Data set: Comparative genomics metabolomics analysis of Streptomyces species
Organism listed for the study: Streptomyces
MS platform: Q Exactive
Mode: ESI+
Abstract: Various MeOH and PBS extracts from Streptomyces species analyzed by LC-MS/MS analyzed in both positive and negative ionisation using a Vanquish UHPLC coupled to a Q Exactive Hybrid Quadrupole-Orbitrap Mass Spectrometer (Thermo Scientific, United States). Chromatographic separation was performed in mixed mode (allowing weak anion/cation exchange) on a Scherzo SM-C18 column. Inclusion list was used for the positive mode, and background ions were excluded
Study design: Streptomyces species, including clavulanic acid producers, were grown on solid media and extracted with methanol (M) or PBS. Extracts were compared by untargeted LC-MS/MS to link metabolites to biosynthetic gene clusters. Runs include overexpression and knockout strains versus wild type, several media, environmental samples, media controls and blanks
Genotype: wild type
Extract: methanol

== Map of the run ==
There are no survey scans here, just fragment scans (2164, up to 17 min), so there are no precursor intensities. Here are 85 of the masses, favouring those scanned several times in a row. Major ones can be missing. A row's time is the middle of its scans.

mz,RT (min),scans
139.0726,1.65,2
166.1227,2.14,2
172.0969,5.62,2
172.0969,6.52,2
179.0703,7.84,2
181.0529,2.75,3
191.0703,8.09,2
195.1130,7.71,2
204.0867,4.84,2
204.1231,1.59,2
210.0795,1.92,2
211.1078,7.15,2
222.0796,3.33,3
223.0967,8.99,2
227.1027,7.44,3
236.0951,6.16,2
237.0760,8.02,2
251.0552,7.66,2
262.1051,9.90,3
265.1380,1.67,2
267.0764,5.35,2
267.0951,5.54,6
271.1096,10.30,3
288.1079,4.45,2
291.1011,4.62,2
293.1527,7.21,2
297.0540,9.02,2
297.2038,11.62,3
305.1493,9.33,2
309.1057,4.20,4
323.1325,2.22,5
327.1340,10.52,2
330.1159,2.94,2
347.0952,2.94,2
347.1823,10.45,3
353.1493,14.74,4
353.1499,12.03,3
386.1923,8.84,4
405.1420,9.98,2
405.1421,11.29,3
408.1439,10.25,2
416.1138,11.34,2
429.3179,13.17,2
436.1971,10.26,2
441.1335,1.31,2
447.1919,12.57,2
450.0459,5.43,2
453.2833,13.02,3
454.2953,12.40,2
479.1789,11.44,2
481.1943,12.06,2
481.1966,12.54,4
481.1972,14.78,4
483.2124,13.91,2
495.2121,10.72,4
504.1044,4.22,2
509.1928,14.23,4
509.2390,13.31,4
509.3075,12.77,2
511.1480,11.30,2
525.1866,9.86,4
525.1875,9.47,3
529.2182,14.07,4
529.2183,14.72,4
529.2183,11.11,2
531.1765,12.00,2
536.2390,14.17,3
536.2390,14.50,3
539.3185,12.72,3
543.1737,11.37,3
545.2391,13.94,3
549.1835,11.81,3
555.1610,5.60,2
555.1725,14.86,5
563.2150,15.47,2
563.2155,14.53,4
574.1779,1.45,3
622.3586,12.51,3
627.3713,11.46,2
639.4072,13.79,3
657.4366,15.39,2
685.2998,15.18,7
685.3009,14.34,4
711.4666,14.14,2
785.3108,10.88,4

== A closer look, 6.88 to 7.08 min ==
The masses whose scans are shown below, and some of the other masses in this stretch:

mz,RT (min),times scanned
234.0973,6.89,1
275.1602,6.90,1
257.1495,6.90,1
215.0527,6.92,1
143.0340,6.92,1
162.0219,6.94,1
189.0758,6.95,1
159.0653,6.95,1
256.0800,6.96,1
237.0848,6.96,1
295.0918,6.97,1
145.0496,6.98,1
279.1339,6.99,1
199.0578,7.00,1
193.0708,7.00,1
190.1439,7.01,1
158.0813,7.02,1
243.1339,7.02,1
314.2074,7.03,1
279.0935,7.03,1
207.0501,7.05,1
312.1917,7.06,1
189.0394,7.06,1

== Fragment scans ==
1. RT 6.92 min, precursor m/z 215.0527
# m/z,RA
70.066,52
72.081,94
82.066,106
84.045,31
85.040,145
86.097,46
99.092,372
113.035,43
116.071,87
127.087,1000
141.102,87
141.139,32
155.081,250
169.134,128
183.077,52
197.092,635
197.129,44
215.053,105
Tentative composition C7H12NaO6+. This spectrum alone may not be enough to confirm it. Some main peaks are unassigned, so the spectrum may be mixed.

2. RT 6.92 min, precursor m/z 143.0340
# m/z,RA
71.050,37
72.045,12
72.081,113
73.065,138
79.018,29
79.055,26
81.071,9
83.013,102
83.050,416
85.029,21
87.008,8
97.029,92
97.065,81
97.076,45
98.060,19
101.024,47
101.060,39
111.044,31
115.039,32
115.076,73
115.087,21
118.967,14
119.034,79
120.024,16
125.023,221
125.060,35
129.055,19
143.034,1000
Ion formula C6H7O4+; adduct and structure open.
Peak assignments: 143.034 C6H7O4+ precursor; 125.023 C6H5O3+ (H2O lost); 115.039 C5H7O3+ (CO lost); 101.024 C4H5O3+ (C2H2O lost); 97.029 C5H5O2+ (CH2O2 lost); 85.029 C4H5O2+ (C2H2O2 lost); 83.013 C4H3O2+ (C2H4O2 lost); 79.018 C5H3O+ (CH2O2 + H2O lost); 71.050 C4H7O+ (C2O3 lost)

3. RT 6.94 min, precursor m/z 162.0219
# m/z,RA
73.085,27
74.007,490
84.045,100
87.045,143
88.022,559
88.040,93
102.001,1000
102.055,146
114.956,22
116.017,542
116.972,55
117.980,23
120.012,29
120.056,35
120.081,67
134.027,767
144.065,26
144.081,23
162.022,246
Ion formula C5H8NO3S+; adduct and structure open.
Peak assignments: 162.022 C5H8NO3S+ precursor; 134.027 C4H8NO2S+ (CO lost); 116.017 C4H6NOS+ (CH2O2 lost); 102.055 C4H8NO2+ (COS lost); 102.001 C3H4NOS+ (C2H4O2 lost); 88.040 C3H6NO2+ (C2H2OS lost); 88.022 C3H6NS+ (C2H2O3 lost); 87.045 C4H7O2+ (CHNOS lost); 84.045 C4H6NO+ (CH2O2S lost); 74.007 C2H4NS+ (C3H4O3 lost)

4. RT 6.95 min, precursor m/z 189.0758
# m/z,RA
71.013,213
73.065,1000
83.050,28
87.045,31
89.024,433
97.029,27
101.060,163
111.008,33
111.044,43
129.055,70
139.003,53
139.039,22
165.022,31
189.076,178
Ion formula C8H13O5+; adduct and structure open.
Peak assignments: 189.076 C8H13O5+ precursor; 129.055 C6H9O3+ (C2H4O2 lost); 111.044 C6H7O2+ (C2H6O3 lost); 101.060 C5H9O2+ (C3H4O3 lost); 89.024 C3H5O3+; 73.065 C4H9O+; 71.013 C3H3O2+

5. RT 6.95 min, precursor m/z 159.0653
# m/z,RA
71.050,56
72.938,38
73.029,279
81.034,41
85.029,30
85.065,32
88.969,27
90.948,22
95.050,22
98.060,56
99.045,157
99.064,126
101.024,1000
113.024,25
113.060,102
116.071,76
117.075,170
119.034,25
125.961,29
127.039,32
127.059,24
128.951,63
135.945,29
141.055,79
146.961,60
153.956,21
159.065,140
Likely formula C7H10O4 ([M+H]+, ion C7H11O4+).
Ranked candidates for C7H10O4 [M+H]+: 0.10 2,2-dimethyl-1,3-dioxepane-4,7-dione, CC1(C)OC(=O)CCC(=O)O1; 0.05 4-oxo-4-prop-2-enoxybutanoic acid, C=CCOC(=O)CCC(=O)O; 0.04 2-ethyl-1,3-dioxepane-4,7-dione, CCC1OC(=O)CCC(=O)O1; 0.81 something else
Peak assignments: 159.065 C7H11O4+ precursor; 141.055 C7H9O3+ (H2O lost); 113.060 C6H9O2+ (CH2O2 lost); 101.024 C4H5O3+ (C3H6O lost); 99.045 C5H7O2+ (C2H4O2 lost); 81.034 C5H5O+ (C2H6O3 lost); 73.029 C3H5O2+ (C4H6O2 lost); 71.050 C4H7O+ (C3H4O3 lost)

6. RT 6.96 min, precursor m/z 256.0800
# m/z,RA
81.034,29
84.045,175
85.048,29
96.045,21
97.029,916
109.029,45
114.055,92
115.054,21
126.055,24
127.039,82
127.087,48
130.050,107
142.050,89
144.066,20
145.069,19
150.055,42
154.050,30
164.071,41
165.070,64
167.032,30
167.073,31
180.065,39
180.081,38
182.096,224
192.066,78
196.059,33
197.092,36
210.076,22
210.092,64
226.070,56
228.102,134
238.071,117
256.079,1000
Precursor loses H2O to 238.071. By mass alone: 165.070 C13H9+, 142.050 C6H8NO3+, 130.050 C5H8NO3+, 127.039 C6H7O3+, 114.055 C5H8NO2+, 97.029 C5H5O2+, 84.045 C4H6NO+. Formula: undetermined. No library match.

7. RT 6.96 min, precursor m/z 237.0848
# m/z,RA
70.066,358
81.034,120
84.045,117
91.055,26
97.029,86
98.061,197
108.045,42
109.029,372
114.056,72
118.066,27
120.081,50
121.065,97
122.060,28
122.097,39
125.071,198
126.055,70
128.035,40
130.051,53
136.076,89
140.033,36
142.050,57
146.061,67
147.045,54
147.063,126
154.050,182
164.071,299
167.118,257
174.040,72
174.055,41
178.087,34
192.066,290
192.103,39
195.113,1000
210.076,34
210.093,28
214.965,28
Likely formula C9H14N2O4 ([M+Na]+, ion C9H14N2NaO4+). A better scan would help confirm this.
Peak assignments: 164.071 C9H10NO2+; 154.050 C7H8NO3+ (C2H6NNaO lost); 147.045 C9H7O2+; 146.061 C9H8NO+; 142.050 C6H8NO3+ (C3H6NNaO lost); 136.076 C8H10NO+; 130.051 C5H8NO3+; 126.055 C6H8NO2+; 125.071 C6H9N2O+; 121.065 C8H9O+; 120.081 C8H10N+; 114.056 C5H8NO2+; 109.029 C6H5O2+; 108.045 C6H6NO+; 98.061 C5H8NO+; 97.029 C5H5O2+; 84.045 C4H6NO+; 81.034 C5H5O+; 70.066 C4H8N+

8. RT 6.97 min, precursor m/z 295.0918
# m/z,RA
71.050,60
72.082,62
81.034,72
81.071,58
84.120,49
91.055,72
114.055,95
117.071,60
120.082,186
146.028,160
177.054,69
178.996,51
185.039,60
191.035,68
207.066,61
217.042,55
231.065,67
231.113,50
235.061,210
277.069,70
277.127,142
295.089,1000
By mass alone: 120.082 C8H10N+, 114.055 C5H8NO2+. Formula: undetermined. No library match.

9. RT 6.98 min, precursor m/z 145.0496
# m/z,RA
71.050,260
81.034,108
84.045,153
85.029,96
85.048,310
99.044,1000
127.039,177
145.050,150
Ion formula C6H9O4+; adduct and structure open.
Peak assignments: 145.050 C6H9O4+ precursor; 127.039 C6H7O3+ (H2O lost); 99.044 C5H7O2+ (CH2O2 lost); 85.029 C4H5O2+ (C2H4O2 lost); 81.034 C5H5O+ (CH2O2 + H2O lost); 71.050 C4H7O+ (C2H2O3 lost)

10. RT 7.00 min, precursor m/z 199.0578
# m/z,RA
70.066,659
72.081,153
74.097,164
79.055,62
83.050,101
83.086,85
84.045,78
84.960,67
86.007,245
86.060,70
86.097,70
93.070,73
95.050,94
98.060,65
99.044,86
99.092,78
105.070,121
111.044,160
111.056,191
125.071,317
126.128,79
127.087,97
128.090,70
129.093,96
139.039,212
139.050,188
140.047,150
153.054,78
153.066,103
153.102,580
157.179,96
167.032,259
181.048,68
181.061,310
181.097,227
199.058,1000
Precursor loses H2O to 181.048, CH4O to 167.032. By mass alone: 153.066 C7H9N2O2+, 139.050 C6H7N2O2+, 125.071 C6H9N2O+, 99.044 C5H7O2+. Formula: undetermined. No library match.

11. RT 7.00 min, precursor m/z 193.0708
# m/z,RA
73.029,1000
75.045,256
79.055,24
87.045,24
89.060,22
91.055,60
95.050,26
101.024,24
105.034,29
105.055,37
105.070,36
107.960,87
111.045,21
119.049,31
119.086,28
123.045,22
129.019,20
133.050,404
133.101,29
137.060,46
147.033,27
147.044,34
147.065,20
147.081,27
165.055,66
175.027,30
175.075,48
Likely formula C7H12O6 ([M+H]+, ion C7H13O6+).
Peak assignments: 133.050 C5H9O4+ (C2H4O2 lost); 75.045 C3H7O2+; 73.029 C3H5O2+

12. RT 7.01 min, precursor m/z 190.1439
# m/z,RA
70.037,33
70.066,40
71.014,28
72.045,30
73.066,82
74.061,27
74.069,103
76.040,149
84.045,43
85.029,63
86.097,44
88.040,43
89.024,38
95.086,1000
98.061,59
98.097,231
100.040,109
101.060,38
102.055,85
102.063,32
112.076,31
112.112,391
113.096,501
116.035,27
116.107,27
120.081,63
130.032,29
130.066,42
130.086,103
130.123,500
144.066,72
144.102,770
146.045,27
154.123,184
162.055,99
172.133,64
Ion formula C9H20NO3+; adduct and structure open.
Peak assignments: 172.133 C9H18NO2+ (H2O lost); 154.123 C9H16NO+ (2 H2O lost); 144.102 C7H14NO2+ (C2H6O lost); 130.123 C7H16NO+ (C2H4O2 lost); 130.086 C6H12NO2+ (C3H8O lost); 120.081 C8H10N+; 113.096 C7H13O+ (C2H7NO2 lost); 112.112 C7H14N+ (C2H6O3 lost); 102.055 C4H8NO2+ (C5H12O lost); 100.040 C4H6NO2+; 98.097 C6H12N+ (C3H8O3 lost); 98.061 C5H8NO+; 95.086 C7H11+; 88.040 C3H6NO2+; 86.097 C5H12N+; 85.029 C4H5O2+; 84.045 C4H6NO+; 76.040 C2H6NO2+; 73.066 C4H9O+; 70.066 C4H8N+

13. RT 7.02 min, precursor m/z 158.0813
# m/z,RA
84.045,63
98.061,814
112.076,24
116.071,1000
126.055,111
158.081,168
Ion formula C7H12NO3+; adduct and structure open.
Ranked candidates for C7H11NO3 [M+H]+: 0.08 N-acetylproline, CC(=O)N1CCCC1C(=O)O; 0.05 1-acetylpyrrolidine-3-carboxylic acid, CC(=O)N1CCC(C(=O)O)C1; 0.87 something else
Peak assignments: 158.081 C7H12NO3+ precursor; 126.055 C6H8NO2+ (CH4O lost); 116.071 C5H10NO2+ (C2H2O lost); 98.061 C5H8NO+ (C2H4O2 lost); 84.045 C4H6NO+ (C3H6O2 lost)

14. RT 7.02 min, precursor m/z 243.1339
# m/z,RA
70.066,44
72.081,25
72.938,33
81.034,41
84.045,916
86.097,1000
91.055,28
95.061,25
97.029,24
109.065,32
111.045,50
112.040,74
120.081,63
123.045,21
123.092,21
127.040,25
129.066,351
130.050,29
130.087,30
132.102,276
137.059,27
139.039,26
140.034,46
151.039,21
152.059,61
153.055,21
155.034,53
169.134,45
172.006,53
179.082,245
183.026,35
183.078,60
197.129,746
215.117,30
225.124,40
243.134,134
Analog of Pyroglutamylvaline (CC(C)C(NC(=O)C1CCC(=O)N1)C(=O)O); mass difference +14.0157, +CH2. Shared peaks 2, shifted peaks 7. That gives C11H18N2O4 ([M+H]+). The formula is firmer than the structure.
Peak assignments: 243.134 C11H19N2O4+ precursor; 225.124 C11H17N2O3+ (H2O lost); 197.129 C10H17N2O2+ (CH2O2 lost); 169.134 C9H17N2O+ (C2H2O3 lost); 132.102 C6H14NO2+; 130.087 C6H12NO2+; 129.066 C5H9N2O2+; 86.097 C5H12N+; 84.045 C4H6NO+; 72.081 C4H10N+; 70.066 C4H8N+

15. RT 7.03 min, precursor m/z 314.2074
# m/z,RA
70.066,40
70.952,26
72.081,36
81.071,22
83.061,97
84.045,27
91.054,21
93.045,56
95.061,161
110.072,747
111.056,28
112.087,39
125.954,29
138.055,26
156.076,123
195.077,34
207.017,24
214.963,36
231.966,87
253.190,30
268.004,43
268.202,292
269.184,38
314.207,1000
Tentative composition C15H28N3O4+.
Peak assignments: 314.207 C15H28N3O4+ precursor; 156.076 C6H10N3O2+; 112.087 C5H10N3+; 110.072 C5H8N3+; 95.061 C5H7N2+; 93.045 C5H5N2+; 83.061 C4H7N2+; 72.081 C4H10N+; 70.066 C4H8N+

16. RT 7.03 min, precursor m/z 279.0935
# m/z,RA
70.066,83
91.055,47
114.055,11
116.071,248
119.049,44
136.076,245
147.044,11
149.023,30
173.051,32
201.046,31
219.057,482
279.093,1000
By mass alone: 136.076 C8H10NO+, 116.071 C5H10NO2+. Formula: undetermined. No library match.

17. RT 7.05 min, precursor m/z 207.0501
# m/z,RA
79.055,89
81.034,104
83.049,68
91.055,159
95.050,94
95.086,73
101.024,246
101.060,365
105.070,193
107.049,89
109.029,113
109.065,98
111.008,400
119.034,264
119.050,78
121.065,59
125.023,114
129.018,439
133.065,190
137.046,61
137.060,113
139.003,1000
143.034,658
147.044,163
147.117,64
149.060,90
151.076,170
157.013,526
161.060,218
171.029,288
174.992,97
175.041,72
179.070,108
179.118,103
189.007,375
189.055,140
[M+H]+ of C7H10O7; probably 2-hydroxy-2-(2-methoxy-2-oxoethyl)butanedioic acid, COC(=O)CC(O)(CC(=O)O)C(=O)O or a near isomer.
Ranked candidates for C7H10O7 [M+H]+: 0.43 2-hydroxy-2-(2-methoxy-2-oxoethyl)butanedioic acid, COC(=O)CC(O)(CC(=O)O)C(=O)O; 0.08 Homocitric acid, O=C(O)CCC(O)(CC(=O)O)C(=O)O; 0.49 something else
Peak assignments: 171.029 C7H7O5+ (2 H2O lost); 157.013 C6H5O5+; 143.034 C6H7O4+ (CH2O2 + H2O lost); 129.018 C5H5O4+ (C2H6O3 lost); 125.023 C6H5O3+; 119.034 C4H7O4+ (C3H4O3 lost); 111.008 C5H3O3+; 109.029 C6H5O2+; 101.060 C5H9O2+; 101.024 C4H5O3+; 95.050 C6H7O+; 83.049 C5H7O+; 81.034 C5H5O+

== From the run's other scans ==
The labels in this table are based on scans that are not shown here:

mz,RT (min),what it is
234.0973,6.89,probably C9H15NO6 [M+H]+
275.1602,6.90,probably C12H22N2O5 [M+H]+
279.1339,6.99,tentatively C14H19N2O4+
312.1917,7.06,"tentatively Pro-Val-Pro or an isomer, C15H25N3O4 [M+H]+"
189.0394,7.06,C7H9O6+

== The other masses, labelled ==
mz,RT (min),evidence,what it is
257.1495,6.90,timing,probably [M+H-H2O]+ of the molecule that gives 275.1602 (C12H22N2O5)
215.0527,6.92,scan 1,tentatively C7H12NaO6+ (the spectrum may be mixed)
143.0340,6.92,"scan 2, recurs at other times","C6H7O4+ (perhaps background, or a peak's tail)"
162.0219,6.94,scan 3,C5H8NO3S+
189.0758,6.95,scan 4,C8H13O5+
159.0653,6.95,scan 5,probably C7H10O4 [M+H]+
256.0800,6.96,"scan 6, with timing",probably [M+Na]+ of the molecule that gives 234.0973 (C9H15NO6)
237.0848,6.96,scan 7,probably C9H14N2O4 [M+Na]+
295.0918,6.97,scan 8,unknown
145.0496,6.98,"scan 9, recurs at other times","C6H9O4+ (perhaps background, or a peak's tail)"
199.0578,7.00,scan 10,unknown
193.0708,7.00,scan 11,probably C7H12O6 [M+H]+
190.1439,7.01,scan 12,C9H20NO3+
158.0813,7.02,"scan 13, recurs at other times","C7H12NO3+ (perhaps background, or a peak's tail)"
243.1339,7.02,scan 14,probably C11H18N2O4 [M+H]+
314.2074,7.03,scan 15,tentatively C15H28N3O4+
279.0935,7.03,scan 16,unknown
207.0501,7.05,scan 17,"likely 2-hydroxy-2-(2-methoxy-2-oxoethyl)butanedioic acid or an isomer, C7H10O7 [M+H]+"

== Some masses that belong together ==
- At 6.89 min, 2 masses probably come from one molecule, C9H15NO6: 234.0973 [M+H]+ and 256.0800 [M+Na]+.
- At 6.90 min, 2 masses probably come from one molecule, C12H22N2O5: 275.1602 [M+H]+ and 257.1495 [M+H-H2O]+.